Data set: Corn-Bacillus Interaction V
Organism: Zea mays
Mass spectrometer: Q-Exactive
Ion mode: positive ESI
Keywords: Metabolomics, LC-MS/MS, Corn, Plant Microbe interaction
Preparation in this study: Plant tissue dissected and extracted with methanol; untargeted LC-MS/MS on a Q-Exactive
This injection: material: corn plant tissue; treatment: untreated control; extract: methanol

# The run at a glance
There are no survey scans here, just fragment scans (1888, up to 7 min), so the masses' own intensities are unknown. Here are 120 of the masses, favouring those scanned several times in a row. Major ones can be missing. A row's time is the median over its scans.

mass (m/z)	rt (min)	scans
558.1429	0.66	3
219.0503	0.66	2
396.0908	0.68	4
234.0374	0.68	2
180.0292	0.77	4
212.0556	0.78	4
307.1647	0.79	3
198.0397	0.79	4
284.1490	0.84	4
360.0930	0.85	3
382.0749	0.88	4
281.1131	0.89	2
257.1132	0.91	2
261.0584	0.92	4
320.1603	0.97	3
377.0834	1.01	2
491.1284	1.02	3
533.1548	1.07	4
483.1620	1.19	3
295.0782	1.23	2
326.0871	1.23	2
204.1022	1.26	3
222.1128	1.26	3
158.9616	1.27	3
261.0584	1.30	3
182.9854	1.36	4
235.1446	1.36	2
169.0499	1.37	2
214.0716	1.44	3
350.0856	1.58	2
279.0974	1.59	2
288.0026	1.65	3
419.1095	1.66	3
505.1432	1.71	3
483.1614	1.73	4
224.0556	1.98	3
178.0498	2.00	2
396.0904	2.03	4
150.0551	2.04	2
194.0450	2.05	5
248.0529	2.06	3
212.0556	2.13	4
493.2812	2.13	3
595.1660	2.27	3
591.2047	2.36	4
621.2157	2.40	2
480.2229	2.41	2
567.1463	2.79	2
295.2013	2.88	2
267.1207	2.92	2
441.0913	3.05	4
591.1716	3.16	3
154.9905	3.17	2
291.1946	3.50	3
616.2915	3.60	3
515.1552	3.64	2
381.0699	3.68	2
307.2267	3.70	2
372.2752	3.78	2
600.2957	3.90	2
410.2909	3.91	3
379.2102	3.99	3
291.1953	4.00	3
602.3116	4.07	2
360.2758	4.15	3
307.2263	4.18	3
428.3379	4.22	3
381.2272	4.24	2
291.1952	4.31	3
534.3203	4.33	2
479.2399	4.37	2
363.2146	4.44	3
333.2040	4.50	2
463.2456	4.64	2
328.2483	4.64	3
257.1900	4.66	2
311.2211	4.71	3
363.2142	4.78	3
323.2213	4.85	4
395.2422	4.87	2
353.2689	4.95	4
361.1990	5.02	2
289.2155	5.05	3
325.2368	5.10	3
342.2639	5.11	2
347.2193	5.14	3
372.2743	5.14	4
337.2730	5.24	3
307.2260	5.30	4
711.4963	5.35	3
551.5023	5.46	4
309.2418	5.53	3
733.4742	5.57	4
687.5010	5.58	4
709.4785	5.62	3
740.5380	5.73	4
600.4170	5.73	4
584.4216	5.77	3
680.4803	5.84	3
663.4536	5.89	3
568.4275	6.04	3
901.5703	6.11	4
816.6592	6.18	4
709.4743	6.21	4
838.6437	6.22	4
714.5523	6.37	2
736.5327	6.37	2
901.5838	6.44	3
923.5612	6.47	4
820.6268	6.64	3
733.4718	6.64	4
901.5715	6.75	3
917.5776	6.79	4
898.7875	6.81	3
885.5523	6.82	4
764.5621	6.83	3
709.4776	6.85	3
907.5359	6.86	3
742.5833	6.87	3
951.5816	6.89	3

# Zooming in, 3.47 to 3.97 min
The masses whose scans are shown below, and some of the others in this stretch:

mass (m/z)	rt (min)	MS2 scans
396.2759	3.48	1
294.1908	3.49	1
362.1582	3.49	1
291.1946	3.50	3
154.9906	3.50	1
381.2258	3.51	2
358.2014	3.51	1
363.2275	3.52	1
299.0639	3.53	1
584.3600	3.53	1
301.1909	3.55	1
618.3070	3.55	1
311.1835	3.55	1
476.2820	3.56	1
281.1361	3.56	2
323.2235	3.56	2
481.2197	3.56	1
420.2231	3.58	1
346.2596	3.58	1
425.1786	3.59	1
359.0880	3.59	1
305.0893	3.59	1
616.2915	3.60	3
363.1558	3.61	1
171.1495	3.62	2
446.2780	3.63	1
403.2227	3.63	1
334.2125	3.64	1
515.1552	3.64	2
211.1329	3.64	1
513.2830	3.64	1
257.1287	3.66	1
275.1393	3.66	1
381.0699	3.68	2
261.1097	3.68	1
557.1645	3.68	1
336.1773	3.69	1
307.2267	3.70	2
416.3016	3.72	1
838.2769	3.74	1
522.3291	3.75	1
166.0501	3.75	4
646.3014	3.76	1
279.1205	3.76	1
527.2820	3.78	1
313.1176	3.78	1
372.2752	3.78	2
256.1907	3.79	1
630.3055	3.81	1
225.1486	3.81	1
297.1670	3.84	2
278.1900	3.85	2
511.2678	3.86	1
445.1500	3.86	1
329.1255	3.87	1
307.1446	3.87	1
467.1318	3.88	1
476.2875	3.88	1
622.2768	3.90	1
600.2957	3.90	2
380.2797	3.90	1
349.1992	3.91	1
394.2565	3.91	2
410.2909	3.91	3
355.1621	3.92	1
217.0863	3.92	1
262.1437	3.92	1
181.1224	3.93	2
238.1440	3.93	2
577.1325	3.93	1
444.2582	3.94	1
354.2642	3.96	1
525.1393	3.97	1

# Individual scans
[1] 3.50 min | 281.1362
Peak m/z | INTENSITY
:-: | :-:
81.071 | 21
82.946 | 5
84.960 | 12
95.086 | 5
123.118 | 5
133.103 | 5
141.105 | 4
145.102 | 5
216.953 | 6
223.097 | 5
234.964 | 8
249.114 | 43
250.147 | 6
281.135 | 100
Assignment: Ion formula C13H22NaO5+; adduct and structure open. A better scan would help confirm this.

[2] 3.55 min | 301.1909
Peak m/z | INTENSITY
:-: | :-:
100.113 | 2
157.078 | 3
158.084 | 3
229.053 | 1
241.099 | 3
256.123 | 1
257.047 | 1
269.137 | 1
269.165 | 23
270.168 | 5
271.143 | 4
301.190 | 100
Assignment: Best ion formula, uncertain: C18H25N2O2+.
Annotated peaks:
m/z 100.113 C6H14N+
m/z 158.084 C10H10N2+•
m/z 269.165 C17H21N2O+
m/z 271.143 C16H19N2O2+
m/z 301.190 C18H25N2O2+ precursor

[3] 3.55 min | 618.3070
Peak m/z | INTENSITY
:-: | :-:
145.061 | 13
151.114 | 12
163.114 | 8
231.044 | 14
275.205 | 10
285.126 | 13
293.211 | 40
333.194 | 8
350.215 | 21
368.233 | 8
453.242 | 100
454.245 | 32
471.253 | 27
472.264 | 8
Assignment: Best ion formula, uncertain: C28H48N3O10S+. A better scan would help confirm this.
Annotated peaks:
m/z 145.061 C5H9N2O3+
m/z 275.205 C15H31O2S+
m/z 293.211 C18H29O3+
m/z 471.253 C23H39N2O6S+

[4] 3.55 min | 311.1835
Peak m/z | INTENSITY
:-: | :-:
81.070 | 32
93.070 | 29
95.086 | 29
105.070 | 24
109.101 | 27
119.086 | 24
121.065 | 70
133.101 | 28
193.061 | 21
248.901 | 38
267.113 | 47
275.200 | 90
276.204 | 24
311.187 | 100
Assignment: Best ion formula, uncertain: C17H27O5+. Another ion of the same compound would help confirm this.

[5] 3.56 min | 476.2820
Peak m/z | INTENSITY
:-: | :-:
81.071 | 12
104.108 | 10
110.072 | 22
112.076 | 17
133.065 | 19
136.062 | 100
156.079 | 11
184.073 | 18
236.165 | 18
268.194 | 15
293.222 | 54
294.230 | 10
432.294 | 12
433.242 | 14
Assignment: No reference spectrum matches. No confident formula. Neutral losses: CO2 to 432.294. Small ions: 104.108 C5H14NO+, 81.071 C6H9+.

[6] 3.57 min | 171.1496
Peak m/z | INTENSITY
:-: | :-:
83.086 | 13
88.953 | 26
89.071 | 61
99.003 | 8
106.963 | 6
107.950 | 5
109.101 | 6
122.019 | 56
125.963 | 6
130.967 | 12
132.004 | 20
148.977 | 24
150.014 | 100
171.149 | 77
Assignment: Best ion formula, uncertain: C9H19N2O+. The call may need more than this one scan. Some main peaks are unassigned, so the spectrum may be mixed.

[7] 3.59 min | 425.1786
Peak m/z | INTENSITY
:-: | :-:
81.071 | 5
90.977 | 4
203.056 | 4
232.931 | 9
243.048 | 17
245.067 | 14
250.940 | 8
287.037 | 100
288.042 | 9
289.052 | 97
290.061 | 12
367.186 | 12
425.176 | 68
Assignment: Likely formula C19H30O9 ([M+Na]+, ion C19H30NaO9+).
Structure candidates for C19H30O9 [M+Na]+, most likely first:
C=CC(C)(CCC=C(C)C)OC1OC(COC(=O)CC(=O)O)C(O)C(O)C1O (49%)
CC(C)=CCCC(C)=CCOC1OC(COC(=O)CC(=O)O)C(O)C(O)C1O (18%)
something else (33%)
Annotated peaks:
m/z 81.071 C6H9+
m/z 203.056 C8H11O6+
m/z 245.067 C10H13O7+
m/z 287.037 C9H12NaO9+
m/z 289.052 C9H14NaO9+
m/z 425.176 C19H30NaO9+ precursor

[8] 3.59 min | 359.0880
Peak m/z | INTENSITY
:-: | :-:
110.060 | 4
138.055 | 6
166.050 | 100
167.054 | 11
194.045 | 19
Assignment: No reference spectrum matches. Candidate ion formulas, none certain: C14H19N2O7S+, score 0.11.

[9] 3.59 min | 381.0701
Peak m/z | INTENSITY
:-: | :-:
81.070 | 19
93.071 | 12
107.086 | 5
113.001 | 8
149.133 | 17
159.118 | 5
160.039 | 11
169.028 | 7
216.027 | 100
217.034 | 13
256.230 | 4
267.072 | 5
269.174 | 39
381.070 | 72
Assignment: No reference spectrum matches. No confident formula. Small ions: 149.133 C11H17+, 93.071 C7H9+, 81.070 C6H9+.

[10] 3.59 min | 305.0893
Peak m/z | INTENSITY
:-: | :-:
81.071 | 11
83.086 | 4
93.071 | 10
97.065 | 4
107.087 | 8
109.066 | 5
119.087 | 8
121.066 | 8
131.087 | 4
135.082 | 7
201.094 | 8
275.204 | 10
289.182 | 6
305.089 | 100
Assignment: Best ion formula, uncertain: C16H14N2NaO3+. A better scan would help confirm this.

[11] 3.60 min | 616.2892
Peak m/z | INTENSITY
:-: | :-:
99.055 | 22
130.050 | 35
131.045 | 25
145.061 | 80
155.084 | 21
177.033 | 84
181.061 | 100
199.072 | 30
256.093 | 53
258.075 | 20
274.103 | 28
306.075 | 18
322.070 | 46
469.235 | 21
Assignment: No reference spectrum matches. No confident formula. Small ions: 130.050 C5H8NO3+, 99.055 C4H7N2O+.

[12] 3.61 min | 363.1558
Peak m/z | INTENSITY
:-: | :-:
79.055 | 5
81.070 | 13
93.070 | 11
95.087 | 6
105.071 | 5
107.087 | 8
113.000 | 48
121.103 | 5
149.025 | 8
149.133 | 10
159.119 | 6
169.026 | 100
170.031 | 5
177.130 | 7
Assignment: Best ion formula, uncertain: C18H23N2O6+. The call may need more than this one scan. Some main peaks are unassigned, so the spectrum may be mixed.

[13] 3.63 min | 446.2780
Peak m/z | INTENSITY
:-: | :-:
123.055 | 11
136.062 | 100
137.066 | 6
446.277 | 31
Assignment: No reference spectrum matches. No confident formula.

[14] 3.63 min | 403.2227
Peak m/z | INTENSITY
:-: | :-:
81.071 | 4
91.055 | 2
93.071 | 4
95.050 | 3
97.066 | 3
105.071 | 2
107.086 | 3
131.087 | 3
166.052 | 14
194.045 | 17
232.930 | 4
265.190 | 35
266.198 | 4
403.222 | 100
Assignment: Best ion formula, uncertain: C25H32NaO3+. Another ion of the same compound would help confirm this.

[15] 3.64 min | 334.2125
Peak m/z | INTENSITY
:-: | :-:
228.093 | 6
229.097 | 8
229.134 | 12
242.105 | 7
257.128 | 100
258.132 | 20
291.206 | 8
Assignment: Best ion formula, uncertain: C18H28N3O3+.
Annotated peaks:
m/z 229.134 C14H17N2O+
m/z 257.128 C15H17N2O2+
m/z 291.206 C17H27N2O2+

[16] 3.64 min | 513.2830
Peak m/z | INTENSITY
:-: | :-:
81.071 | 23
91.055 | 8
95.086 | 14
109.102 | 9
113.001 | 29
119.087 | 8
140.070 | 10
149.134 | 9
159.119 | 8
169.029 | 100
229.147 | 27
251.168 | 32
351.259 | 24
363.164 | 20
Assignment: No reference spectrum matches. No confident formula. Small ions: 119.087 C9H11+, 109.102 C8H13+, 95.086 C7H11+, 91.055 C7H7+, 81.071 C6H9+.

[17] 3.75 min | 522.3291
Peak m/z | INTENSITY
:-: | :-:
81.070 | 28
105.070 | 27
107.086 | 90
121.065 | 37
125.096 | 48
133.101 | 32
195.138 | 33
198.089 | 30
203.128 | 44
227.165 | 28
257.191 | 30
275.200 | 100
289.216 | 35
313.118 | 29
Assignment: Ion formula C25H48NO10+; adduct and structure open.
Annotated peaks:
m/z 81.070 C6H9+
m/z 105.070 C8H9+
m/z 107.086 C8H11+
m/z 121.065 C8H9O+
m/z 125.096 C8H13O+
m/z 133.101 C10H13+
m/z 195.138 C12H19O2+
m/z 198.089 C10H14O4+•
m/z 203.128 C10H19O4+
m/z 227.165 C13H23O3+
m/z 257.191 C18H25O+
m/z 275.200 C18H27O2+

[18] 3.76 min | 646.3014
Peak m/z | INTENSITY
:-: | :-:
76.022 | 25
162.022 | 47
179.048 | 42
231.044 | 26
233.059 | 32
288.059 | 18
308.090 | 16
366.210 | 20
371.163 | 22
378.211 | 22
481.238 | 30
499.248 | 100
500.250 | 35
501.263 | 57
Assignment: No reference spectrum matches. Candidate ion formulas, none certain: C32H49NNaO9S+, score 0.11.

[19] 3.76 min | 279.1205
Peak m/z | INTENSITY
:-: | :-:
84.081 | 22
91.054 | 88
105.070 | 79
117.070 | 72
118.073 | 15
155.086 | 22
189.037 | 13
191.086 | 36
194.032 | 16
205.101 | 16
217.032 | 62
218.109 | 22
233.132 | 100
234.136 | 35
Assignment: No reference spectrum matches. No confident formula. Small ions: 155.086 C12H11+, 117.070 C9H9+, 105.070 C8H9+, 91.054 C7H7+, 84.081 C5H10N+.

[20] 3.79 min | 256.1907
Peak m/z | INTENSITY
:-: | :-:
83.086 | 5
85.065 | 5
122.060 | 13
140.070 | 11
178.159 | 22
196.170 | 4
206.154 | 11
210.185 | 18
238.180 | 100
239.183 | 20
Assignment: Likely formula C14H25NO3 ([M+H]+, ion C14H26NO3+).
Annotated peaks:
m/z 83.086 C6H11+
m/z 85.065 C5H9O+
m/z 122.060 C7H8NO+
m/z 140.070 C7H10NO2+
m/z 178.159 C12H20N+
m/z 196.170 C12H22NO+
m/z 206.154 C13H20NO+
m/z 210.185 C13H24NO+
m/z 238.180 C14H24NO2+

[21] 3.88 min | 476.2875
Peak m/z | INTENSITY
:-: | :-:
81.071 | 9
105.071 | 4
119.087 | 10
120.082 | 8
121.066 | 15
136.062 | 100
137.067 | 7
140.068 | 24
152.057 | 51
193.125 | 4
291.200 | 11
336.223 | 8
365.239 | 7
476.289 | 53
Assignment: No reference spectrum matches. No confident formula. Small ions: 120.082 C8H10N+, 81.071 C6H9+.

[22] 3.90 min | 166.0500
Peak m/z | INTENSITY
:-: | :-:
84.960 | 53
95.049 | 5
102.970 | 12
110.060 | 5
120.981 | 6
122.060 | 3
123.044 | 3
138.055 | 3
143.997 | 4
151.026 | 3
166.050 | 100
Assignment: Likely calcium adduct ion: CaC2H12N3O3+.

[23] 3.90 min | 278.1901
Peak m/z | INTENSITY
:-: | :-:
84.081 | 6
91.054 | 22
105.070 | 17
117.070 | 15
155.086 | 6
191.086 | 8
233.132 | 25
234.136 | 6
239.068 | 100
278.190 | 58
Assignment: Ion formula C20H24N+; adduct and structure open.

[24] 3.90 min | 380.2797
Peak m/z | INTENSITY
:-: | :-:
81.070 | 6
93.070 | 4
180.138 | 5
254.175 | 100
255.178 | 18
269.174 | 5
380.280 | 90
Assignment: Best ion formula, uncertain: C22H38NO4+.
Annotated peaks:
m/z 81.070 C6H9+
m/z 93.070 C7H9+
m/z 180.138 C11H18NO+
m/z 254.175 C14H24NO3+
m/z 269.174 C15H25O4+
m/z 380.280 C22H38NO4+ precursor

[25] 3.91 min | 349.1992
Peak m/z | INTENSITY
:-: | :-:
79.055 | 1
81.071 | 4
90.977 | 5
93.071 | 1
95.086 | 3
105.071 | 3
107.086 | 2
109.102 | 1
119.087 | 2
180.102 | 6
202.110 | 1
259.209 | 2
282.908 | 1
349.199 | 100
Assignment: Best ion formula, uncertain: C20H29O5+. A better scan would help confirm this.
Annotated peaks:
m/z 79.055 C6H7+
m/z 81.071 C6H9+
m/z 93.071 C7H9+
m/z 95.086 C7H11+
m/z 105.071 C8H9+
m/z 107.086 C8H11+
m/z 109.102 C8H13+
m/z 119.087 C9H11+
m/z 349.199 C20H29O5+ precursor

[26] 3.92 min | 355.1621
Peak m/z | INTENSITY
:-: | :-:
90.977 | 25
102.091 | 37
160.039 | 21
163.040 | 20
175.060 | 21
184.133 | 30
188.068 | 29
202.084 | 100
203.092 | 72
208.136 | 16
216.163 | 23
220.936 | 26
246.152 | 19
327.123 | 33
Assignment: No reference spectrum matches. No confident formula.

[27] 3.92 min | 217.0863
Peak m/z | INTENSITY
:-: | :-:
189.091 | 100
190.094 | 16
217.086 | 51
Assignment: Best ion formula, uncertain: C13H13O3+.
Annotated peaks:
m/z 189.091 C12H13O2+
m/z 217.086 C13H13O3+ precursor

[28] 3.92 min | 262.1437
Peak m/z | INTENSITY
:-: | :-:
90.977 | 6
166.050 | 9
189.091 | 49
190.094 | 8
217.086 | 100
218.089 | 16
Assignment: Best ion formula, uncertain: C15H20NO3+.
Annotated peaks:
m/z 166.050 C8H8NO3+
m/z 189.091 C12H13O2+
m/z 217.086 C13H13O3+

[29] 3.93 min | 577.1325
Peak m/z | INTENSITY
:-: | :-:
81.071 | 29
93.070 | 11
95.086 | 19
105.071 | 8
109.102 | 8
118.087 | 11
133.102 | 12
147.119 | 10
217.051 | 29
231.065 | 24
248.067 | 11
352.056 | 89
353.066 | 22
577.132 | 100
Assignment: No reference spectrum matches. No confident formula. Small ions: 118.087 C5H12NO2+, 109.102 C8H13+, 105.071 C8H9+, 95.086 C7H11+, 93.070 C7H9+, 81.071 C6H9+.

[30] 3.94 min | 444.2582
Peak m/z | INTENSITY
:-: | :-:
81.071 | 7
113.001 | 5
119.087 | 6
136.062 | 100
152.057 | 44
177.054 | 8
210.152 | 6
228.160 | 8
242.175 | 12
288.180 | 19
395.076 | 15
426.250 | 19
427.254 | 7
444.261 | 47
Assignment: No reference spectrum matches. No confident formula. Neutral losses: H2O to 426.250. Small ions: 81.071 C6H9+.

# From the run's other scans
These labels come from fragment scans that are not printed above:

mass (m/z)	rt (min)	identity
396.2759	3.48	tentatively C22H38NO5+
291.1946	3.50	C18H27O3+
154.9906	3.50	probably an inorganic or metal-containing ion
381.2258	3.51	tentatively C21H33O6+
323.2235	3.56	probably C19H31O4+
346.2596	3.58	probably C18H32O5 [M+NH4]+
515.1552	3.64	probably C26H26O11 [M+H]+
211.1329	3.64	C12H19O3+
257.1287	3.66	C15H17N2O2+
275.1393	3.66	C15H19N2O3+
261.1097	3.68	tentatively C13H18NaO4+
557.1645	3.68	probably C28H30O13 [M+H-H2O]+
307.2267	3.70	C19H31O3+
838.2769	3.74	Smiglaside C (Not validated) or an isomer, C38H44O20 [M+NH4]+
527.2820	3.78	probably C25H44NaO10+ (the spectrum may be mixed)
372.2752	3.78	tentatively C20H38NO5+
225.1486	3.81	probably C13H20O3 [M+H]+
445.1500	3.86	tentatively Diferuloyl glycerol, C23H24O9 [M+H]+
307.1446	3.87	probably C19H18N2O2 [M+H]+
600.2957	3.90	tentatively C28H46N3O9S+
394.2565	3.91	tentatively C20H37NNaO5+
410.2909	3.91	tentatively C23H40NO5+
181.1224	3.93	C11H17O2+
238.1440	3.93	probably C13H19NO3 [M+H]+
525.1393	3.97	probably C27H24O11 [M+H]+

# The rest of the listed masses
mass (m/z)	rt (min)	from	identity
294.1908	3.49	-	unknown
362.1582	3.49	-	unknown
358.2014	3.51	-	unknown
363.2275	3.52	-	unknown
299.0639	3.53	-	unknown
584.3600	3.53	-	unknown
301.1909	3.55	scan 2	tentatively C18H25N2O2+
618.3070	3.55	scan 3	tentatively C28H48N3O10S+
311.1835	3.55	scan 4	tentatively C17H27O5+
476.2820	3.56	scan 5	unknown
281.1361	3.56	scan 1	probably C13H22NaO5+
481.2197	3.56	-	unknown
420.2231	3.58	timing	probably [M+NH4]+ of the molecule that gives 425.1786 (C19H30O9)
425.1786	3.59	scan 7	probably C19H30O9 [M+Na]+
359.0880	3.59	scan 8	unknown
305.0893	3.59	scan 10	tentatively C16H14N2NaO3+
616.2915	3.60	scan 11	unknown
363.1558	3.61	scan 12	tentatively C18H23N2O6+ (the spectrum may be mixed)
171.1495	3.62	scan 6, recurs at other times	tentatively C9H19N2O+ (the spectrum may be mixed) (perhaps background, or a peak's tail)
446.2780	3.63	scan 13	unknown
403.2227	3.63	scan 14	tentatively C25H32NaO3+
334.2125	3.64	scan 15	tentatively C18H28N3O3+
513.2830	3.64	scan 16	unknown
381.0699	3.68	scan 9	unknown
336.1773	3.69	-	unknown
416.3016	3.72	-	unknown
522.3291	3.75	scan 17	C25H48NO10+
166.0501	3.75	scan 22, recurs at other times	probably a calcium adduct ion (perhaps background, or a peak's tail)
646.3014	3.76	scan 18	unknown
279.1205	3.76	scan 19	unknown
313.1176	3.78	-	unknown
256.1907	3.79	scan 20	probably C14H25NO3 [M+H]+
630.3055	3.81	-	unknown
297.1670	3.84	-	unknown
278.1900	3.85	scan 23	probably C20H24N+
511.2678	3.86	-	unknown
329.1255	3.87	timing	probably [M+Na]+ of the molecule that gives 307.1446 (C19H18N2O2)
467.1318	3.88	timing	probably [M+Na]+ of the molecule that gives 445.1500 (tentatively Diferuloyl glycerol)
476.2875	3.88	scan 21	unknown
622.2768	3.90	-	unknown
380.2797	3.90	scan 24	tentatively C22H38NO4+
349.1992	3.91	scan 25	tentatively C20H29O5+
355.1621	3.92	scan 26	unknown
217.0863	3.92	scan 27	tentatively C13H13O3+
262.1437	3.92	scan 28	tentatively C15H20NO3+
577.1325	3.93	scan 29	unknown
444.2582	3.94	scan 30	unknown
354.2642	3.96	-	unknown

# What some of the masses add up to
- At 3.59 min, 2 masses probably come from one molecule, C19H30O9: 425.1786 [M+Na]+ and 420.2231 [M+NH4]+.
- At 3.86 min, 2 masses probably come from one molecule, tentatively Diferuloyl glycerol (C23H24O9): 445.1500 [M+H]+ and 467.1318 [M+Na]+.
- At 3.87 min, 2 masses probably come from one molecule, C19H18N2O2: 307.1446 [M+H]+ and 329.1255 [M+Na]+.